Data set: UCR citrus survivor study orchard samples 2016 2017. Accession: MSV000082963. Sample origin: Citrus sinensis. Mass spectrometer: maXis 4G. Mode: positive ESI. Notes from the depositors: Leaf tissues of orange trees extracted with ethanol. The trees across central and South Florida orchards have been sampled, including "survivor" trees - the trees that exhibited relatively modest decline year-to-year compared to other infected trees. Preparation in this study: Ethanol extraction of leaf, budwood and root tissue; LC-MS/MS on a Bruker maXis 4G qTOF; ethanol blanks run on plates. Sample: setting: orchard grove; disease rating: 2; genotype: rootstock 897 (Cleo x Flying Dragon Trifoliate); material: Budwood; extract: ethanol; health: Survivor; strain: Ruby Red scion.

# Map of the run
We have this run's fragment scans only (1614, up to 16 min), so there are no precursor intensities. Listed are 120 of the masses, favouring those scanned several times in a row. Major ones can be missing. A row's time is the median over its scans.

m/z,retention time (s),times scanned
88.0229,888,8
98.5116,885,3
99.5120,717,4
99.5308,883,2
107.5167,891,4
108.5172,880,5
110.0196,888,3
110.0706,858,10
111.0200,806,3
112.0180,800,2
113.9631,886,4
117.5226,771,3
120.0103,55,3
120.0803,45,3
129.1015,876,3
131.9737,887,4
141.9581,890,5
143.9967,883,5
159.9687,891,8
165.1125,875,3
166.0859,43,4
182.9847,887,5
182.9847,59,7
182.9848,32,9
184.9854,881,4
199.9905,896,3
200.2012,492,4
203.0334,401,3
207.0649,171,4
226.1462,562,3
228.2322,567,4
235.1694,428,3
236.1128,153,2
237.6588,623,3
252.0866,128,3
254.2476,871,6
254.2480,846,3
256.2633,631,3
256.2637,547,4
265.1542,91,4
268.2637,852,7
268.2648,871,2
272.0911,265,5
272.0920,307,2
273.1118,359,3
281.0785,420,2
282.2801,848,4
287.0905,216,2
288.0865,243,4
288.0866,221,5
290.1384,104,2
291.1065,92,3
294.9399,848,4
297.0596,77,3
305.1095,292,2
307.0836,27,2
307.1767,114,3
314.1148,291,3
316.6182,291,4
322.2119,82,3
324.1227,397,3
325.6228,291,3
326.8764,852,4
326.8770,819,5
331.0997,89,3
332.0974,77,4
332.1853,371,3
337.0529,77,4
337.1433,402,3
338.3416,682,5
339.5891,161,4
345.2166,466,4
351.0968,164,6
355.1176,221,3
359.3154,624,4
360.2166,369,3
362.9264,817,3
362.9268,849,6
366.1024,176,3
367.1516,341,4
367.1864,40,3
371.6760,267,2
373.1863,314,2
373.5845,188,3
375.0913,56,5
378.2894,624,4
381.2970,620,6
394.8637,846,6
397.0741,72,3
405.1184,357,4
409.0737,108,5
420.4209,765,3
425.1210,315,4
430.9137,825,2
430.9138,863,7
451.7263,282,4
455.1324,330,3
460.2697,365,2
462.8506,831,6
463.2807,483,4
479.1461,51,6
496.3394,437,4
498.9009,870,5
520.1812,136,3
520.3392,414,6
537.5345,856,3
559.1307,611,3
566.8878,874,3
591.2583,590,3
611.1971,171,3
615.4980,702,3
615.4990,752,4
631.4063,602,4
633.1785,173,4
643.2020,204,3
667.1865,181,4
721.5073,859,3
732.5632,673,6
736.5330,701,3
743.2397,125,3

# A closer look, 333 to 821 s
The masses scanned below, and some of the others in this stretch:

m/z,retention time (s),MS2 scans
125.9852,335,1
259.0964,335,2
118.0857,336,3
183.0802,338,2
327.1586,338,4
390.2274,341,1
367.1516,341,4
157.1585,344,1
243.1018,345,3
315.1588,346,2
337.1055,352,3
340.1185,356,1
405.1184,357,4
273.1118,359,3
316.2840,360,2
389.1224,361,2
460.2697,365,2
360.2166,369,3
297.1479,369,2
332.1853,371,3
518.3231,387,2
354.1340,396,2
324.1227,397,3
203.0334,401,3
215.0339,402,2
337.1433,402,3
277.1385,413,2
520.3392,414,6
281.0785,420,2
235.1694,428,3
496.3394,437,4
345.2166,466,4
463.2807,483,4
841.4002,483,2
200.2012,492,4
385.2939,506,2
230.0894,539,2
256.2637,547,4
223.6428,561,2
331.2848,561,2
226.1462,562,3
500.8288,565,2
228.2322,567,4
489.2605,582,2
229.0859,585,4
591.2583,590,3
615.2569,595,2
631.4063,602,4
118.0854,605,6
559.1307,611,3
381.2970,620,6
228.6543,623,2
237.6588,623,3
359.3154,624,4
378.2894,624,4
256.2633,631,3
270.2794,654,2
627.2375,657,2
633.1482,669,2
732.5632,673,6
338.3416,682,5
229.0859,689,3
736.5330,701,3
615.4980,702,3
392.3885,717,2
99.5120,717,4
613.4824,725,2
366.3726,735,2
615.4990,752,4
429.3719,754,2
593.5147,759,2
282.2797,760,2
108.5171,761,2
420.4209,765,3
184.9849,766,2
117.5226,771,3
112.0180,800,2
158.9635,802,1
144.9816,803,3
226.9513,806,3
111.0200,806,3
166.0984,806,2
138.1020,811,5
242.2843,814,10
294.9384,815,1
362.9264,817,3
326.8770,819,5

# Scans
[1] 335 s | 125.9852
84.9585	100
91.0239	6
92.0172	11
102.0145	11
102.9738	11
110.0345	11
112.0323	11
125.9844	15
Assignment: Reads as inorganic or metal-containing ion. Confidence 0.80.

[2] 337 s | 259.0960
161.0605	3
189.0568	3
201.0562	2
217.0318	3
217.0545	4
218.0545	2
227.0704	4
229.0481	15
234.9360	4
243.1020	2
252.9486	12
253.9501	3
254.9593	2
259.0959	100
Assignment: Ion formula probably C15H15O4+.

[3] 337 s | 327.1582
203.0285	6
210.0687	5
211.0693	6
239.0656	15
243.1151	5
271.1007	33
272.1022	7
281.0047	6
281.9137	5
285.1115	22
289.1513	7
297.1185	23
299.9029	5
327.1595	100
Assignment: Ion formula probably C20H23O4+. This scan alone may not settle the call.

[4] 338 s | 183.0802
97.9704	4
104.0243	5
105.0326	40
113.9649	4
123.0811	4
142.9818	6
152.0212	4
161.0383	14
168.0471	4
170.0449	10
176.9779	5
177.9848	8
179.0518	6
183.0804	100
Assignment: Tentatively Benzophenone, O=C(c1ccccc1)c1ccccc1 or a related isomer (C13H10O, [M+H]+).

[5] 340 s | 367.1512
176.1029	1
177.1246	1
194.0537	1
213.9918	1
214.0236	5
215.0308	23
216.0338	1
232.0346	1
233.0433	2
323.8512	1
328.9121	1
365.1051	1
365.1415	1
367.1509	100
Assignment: C20H24NaO5+; most likely C20H24O5 as [M+Na]+. No structure assigned. Confidence 0.97. Likely class: Coumarins and derivatives.
Peak assignments:
- 367.1509 precursor
- 215.0308 C10H8NaO4+ (C10H16O lost)
Ranked candidates for C20H24O5 [M+Na]+:
- 0.08 COc1cc2ccc(=O)oc2cc1OCC=C(C)CCC=C(C)CO
- 0.04 C=C(C)C(O)CCC(C)=CCOc1cc2oc(=O)ccc2cc1OC
- 0.03 COc1c(OCC=C(C)CCC2OC2(C)C)ccc2ccc(=O)oc12
- 0.85 not listed

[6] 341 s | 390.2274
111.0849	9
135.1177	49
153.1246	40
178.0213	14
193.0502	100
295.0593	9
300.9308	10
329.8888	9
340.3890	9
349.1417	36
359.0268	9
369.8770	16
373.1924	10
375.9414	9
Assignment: Ion formula probably C22H32NO5+. Confidence 0.60.
Peak assignments:
- 193.0502 C10H9O4+ (C12H23NO lost)
- 135.1177 C10H15+

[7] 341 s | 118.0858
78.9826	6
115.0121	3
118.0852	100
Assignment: The ion is C5H12NO2+. This scan alone may not settle the call.

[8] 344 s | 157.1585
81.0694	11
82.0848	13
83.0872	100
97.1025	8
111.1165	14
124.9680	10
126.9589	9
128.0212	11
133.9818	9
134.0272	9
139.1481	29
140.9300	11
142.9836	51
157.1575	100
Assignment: C10H21O+; most likely C10H20O as [M+H]+. No structure assigned. Some main peaks are unassigned, so the spectrum may be mixed.

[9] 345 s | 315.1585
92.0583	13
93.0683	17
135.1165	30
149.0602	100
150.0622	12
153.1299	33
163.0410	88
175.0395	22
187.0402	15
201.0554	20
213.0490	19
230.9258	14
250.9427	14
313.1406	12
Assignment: C19H23O4+; most likely C19H22O4 as [M+H]+. No structure assigned. Some main peaks are unassigned, so the spectrum may be mixed.

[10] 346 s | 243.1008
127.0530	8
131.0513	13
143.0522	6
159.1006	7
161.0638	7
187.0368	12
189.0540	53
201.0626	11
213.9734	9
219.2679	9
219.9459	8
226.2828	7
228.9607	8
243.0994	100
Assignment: Ion formula probably C15H15O3+.

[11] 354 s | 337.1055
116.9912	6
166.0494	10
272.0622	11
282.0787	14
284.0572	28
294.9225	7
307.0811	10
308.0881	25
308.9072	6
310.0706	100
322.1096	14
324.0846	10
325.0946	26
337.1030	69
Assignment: Ion formula probably C18H18NaO5+. This ion alone may not settle the call. Some main peaks are unassigned, so the spectrum may be mixed.

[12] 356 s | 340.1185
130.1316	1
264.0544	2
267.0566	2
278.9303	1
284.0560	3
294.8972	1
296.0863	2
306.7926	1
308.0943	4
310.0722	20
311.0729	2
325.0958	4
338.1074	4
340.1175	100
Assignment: C19H18NO5+; most likely C19H17NO5 as [M+H]+. No structure assigned. Confidence 0.82.
Peak assignments:
- 340.1175 precursor
- 310.0722 C17H12NO5+ (C2H6 lost)
- 284.0560 C15H10NO5+ (C4H8 lost)

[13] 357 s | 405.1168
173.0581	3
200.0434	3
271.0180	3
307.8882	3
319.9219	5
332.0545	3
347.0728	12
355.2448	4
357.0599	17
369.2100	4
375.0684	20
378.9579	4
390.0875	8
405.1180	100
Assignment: C20H21O9+; most likely C20H20O9 as [M+H]+. No structure assigned.

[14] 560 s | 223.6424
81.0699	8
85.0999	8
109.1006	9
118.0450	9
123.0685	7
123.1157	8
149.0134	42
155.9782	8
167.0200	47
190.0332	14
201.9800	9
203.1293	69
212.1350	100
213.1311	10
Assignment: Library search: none. No confident formula.

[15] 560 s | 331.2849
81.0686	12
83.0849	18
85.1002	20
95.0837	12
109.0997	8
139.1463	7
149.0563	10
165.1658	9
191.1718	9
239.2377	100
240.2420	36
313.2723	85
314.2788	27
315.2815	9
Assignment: [M+H]+ of C19H38O4. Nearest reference: MG 16:0; the fit is partial. Could also be Ceratodictyol. Class: monoacylglycerol.
Peak assignments:
- 313.2723 C19H37O3+ (H2O lost)
- 239.2377 C16H31O+ (C3H8O3 lost)
- 109.0997 C8H13+
- 85.1002 C6H13+
- 83.0849 C6H11+
- 81.0686 C6H9+

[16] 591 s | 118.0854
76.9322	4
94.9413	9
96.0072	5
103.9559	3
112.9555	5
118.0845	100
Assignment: Ion formula probably C5H12NO2+.

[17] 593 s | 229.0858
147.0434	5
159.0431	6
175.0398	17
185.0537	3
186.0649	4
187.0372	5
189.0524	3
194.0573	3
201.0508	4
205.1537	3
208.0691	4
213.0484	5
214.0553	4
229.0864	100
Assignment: The ion is C14H13O3+.

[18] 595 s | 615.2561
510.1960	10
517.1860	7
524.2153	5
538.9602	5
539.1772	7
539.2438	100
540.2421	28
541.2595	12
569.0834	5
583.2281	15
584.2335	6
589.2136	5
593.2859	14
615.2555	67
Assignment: Ion formula probably C34H40NaO9+. Confidence 0.58.
Peak assignments:
- 615.2555 precursor
- 583.2281 C33H36NaO8+ (CH4O lost)
- 541.2595 C34H37O6+
- 539.2438 C34H35O6+

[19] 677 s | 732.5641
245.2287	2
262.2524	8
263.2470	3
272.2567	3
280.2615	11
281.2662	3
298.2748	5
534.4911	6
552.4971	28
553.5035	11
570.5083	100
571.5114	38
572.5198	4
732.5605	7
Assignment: C40H78NO10+; most likely C40H77NO10 as [M+H]+. No structure assigned. Confidence 0.99. Likely class: Sphingolipids.
Peak assignments:
- 732.5605 precursor
- 570.5083 C34H68NO5+ (C6H10O5 lost)
- 552.4971 C34H66NO4+ (C6H12O6 lost)
- 534.4911 C34H64NO3+ (C6H14O7 lost)
- 298.2748 C18H36NO2+
- 280.2615 C18H34NO+
- 262.2524 C18H32N+

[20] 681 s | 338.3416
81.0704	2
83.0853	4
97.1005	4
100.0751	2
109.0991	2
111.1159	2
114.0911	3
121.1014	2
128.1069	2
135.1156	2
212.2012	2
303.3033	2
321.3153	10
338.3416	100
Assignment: FA 22:1 amide, C22H43NO, [M+H]+ (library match). Double-bond position and branching are not determined. Class: fatty acid amide.
Peak assignments:
- 338.3416 precursor
- 321.3153 C22H41O+ (NH3 lost)
- 303.3033 C22H39+ (H2O + NH3 lost)
- 212.2012 C13H26NO+ (C9H18 lost)
- 135.1156 C10H15+
- 128.1069 C7H14NO+
- 121.1014 C9H13+
- 114.0911 C6H12NO+
- 111.1159 C8H15+
- 100.0751 C5H10NO+
- 97.1005 C7H13+
- 83.0853 C6H11+
- 81.0704 C6H9+

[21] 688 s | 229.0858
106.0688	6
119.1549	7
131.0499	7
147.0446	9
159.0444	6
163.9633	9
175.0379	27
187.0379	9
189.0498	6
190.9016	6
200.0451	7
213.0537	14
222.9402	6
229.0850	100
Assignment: The ion is C14H13O3+. Confidence 1.00. Likely class: Coumarins and derivatives.
Peak assignments:
- 229.0850 precursor
- 213.0537 C13H9O3+ (CH4 lost)
- 187.0379 C11H7O3+ (C3H6 lost)
- 175.0379 C10H7O3+ (C4H6 lost)
- 159.0444 C10H7O2+ (C4H6O lost)
- 147.0446 C9H7O2+ (C5H6O lost)
- 131.0499 C9H7O+ (C5H6O2 lost)
Ranked candidates:
- 0.25 Marmesin, CC(C)(O)C1Cc2cc3ccc(=O)oc3cc2O1 as [M+H-H2O]+
- 0.06 Aegelinol, CC1(C)Oc2cc3oc(=O)ccc3cc2CC1O as [M+H-H2O]+
- 0.06 2,2-dimethylpyrano[3,2-h]chromen-9-one, CC1(C)C=Cc2ccc3ccc(=O)oc3c2O1 as [M+H]+
- 0.03 angenomalin, C=C(C)C1Cc2c(ccc3ccc(=O)oc23)O1 as [M+H]+
- 0.60 not listed

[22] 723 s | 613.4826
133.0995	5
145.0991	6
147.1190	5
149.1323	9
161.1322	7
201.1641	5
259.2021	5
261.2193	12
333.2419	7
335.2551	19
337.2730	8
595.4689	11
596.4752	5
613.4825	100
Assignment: C39H65O5+; most likely C39H64O5 as [M+H]+. No structure assigned. Confidence 0.92. Likely class: Glycerolipids.
Peak assignments:
- 613.4825 precursor
- 595.4689 C39H63O4+ (H2O lost)
- 337.2730 C21H37O3+
- 335.2551 C21H35O3+
- 333.2419 C21H33O3+
- 261.2193 C18H29O+
- 201.1641 C15H21+
- 161.1322 C12H17+
- 149.1323 C11H17+
- 133.0995 C10H13+

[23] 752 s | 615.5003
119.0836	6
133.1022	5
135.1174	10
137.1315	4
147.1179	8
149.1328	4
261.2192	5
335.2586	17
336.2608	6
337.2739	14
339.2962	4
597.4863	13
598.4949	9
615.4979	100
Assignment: C39H67O5+; most likely C39H66O5 as [M+H]+. No structure assigned. Confidence 0.92. Likely class: Glycerolipids.
Peak assignments:
- 615.4979 precursor
- 597.4863 C39H65O4+ (H2O lost)
- 337.2739 C21H37O3+
- 335.2586 C21H35O3+
- 261.2192 C18H29O+
- 149.1328 C11H17+
- 137.1315 C10H17+
- 135.1174 C10H15+

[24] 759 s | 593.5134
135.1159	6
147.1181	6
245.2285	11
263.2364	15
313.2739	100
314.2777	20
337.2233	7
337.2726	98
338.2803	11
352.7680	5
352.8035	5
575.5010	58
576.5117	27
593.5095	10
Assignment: C37H69O5+; most likely C37H68O5 as [M+H]+. No structure assigned. Confidence 0.96. Likely class: Glycerolipids.
Peak assignments:
- 593.5095 precursor
- 575.5010 C37H67O4+ (H2O lost)
- 337.2726 C21H37O3+
- 313.2739 C19H37O3+
- 263.2364 C18H31O+
- 135.1159 C10H15+

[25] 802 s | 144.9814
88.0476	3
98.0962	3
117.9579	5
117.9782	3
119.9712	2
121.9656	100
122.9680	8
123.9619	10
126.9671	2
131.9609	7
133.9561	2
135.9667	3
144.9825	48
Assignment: Reads as inorganic or metal-containing ion. Confidence 0.80.

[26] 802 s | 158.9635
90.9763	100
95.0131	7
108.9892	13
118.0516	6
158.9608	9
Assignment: Reads as salt cluster ion. This scan alone may not settle the call. Confidence 0.95.

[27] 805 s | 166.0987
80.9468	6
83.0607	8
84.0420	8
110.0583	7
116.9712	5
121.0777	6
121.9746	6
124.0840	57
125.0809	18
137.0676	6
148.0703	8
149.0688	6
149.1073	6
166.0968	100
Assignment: Ion formula probably C8H12N3O+. This scan alone may not settle the call.

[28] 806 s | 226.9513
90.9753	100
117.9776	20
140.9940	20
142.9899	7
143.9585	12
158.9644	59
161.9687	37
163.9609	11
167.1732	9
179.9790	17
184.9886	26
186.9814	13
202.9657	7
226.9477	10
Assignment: Reads as salt cluster ion. Confidence 0.80.

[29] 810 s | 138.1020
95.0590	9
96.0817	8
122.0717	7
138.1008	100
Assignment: C7H12N3+; most likely C7H11N3 as [M+H]+. No structure assigned. Confidence 0.95.
Peak assignments:
- 138.1008 precursor
- 122.0717 C6H8N3+ (CH4 lost)
- 96.0817 C6H10N+ (CH2N2 lost)
- 95.0590 C5H7N2+ (C2H5N lost)
Ranked candidates for C7H11N3 [M+H]+:
- 0.07 N-(2,5-dimethylpyrazol-3-yl)ethanimine, CC=Nc1cc(C)nn1C
- 0.03 N-(1,4-dimethylpyrazol-5-yl)ethanimine, CC=Nc1c(C)cnn1C
- 0.90 not listed

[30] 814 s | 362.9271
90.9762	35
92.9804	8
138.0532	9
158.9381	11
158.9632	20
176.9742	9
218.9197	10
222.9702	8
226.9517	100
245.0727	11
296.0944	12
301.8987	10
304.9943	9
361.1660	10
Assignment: Reads as salt cluster ion. This scan alone may not settle the call. Confidence 0.78.

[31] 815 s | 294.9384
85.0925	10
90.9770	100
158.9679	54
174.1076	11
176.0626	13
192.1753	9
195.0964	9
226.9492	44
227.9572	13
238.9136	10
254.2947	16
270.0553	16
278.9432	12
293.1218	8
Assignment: Reads as salt cluster ion. Confidence 0.97.

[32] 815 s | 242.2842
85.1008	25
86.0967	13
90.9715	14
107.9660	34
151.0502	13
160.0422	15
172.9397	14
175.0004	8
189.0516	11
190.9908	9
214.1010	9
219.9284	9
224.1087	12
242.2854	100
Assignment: Ion formula probably C16H36N+.

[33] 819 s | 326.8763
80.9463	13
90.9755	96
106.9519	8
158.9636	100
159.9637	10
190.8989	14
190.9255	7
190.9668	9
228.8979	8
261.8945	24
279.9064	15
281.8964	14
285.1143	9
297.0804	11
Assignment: Reads as inorganic or metal-containing ion. This scan alone may not settle the call. Confidence 0.75.

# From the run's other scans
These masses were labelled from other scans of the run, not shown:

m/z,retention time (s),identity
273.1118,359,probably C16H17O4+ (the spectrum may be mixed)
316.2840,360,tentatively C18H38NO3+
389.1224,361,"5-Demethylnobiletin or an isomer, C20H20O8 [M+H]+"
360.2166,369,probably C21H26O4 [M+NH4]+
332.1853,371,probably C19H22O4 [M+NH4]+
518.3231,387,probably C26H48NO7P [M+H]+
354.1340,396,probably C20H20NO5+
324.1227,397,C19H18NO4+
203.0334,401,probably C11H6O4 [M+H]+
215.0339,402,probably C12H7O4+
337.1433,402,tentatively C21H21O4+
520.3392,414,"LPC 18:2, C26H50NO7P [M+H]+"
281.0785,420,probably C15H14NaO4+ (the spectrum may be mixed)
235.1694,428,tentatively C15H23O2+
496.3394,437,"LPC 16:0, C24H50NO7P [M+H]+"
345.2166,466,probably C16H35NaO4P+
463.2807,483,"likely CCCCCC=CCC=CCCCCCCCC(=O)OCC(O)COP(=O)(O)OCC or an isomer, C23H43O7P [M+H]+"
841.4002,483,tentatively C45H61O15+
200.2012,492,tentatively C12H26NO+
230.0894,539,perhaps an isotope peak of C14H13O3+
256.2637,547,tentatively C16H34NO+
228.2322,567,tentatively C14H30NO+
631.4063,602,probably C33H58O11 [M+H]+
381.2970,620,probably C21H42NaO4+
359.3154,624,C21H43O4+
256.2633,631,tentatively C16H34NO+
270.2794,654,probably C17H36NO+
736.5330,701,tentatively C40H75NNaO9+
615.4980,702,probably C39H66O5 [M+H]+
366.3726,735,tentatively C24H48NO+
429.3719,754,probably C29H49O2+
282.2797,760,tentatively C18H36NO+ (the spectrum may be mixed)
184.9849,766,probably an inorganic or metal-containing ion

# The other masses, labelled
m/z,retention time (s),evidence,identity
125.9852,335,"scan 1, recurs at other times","probably an inorganic or metal-containing ion (perhaps background, or a peak's tail)"
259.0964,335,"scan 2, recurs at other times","tentatively C15H15O4+ (perhaps background, or a peak's tail)"
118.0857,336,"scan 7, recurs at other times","probably C5H12NO2+ (perhaps background, or a peak's tail)"
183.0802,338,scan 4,"tentatively Benzophenone or an isomer, C13H10O [M+H]+, usually a lab contaminant"
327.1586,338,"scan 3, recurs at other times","tentatively C20H23O4+ (perhaps background, or a peak's tail)"
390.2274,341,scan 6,tentatively C22H32NO5+
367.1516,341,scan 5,probably C20H24O5 [M+Na]+
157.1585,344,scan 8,probably C10H20O [M+H]+ (the spectrum may be mixed)
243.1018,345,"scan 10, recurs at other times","tentatively C15H15O3+ (perhaps background, or a peak's tail)"
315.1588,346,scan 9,probably C19H22O4 [M+H]+ (the spectrum may be mixed)
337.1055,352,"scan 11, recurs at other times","tentatively C18H18NaO5+ (the spectrum may be mixed) (perhaps background, or a peak's tail)"
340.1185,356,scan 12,probably C19H17NO5 [M+H]+
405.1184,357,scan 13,probably C20H20O9 [M+H]+
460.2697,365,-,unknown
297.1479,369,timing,probably [M+H-H2O]+ of the molecule that gives 332.1853 (C19H22O4)
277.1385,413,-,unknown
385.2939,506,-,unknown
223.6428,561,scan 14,unknown
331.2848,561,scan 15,"tentatively MG 16:0 or an isomer, C19H38O4 [M+H]+"
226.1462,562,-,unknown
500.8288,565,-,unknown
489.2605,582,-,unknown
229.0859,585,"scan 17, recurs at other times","probably C14H13O3+ (perhaps background, or a peak's tail)"
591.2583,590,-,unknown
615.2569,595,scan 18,tentatively C34H40NaO9+
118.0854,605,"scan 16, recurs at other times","tentatively C5H12NO2+ (perhaps background, or a peak's tail)"
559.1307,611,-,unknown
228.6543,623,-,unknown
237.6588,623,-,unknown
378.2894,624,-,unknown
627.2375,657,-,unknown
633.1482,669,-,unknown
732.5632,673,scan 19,probably C40H77NO10 [M+H]+
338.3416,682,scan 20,"putatively FA 22:1 amide, C22H43NO [M+H]+, usually a lab contaminant"
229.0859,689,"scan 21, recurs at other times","C14H13O3+ (perhaps background, or a peak's tail)"
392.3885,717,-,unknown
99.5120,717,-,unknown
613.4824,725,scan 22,probably C39H64O5 [M+H]+
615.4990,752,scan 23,probably C39H66O5 [M+H]+
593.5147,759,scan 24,probably C37H68O5 [M+H]+
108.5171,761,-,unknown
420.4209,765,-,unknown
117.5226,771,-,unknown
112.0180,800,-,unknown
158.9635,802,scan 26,probably a salt cluster ion
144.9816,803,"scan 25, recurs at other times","probably an inorganic or metal-containing ion (perhaps background, or a peak's tail)"
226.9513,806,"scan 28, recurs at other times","probably a salt cluster ion (perhaps background, or a peak's tail)"
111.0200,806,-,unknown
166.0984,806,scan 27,tentatively C8H12N3O+
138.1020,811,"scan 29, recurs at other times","probably C7H11N3 [M+H]+ (perhaps background, or a peak's tail)"
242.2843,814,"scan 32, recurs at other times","tentatively C16H36N+ (perhaps background, or a peak's tail)"
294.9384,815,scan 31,probably a salt cluster ion
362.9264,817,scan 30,probably a salt cluster ion
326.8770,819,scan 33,probably an inorganic or metal-containing ion

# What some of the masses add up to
- At 371 s, 2 masses probably come from one molecule, C19H22O4: 332.1853 [M+NH4]+ and 297.1479 [M+H-H2O]+.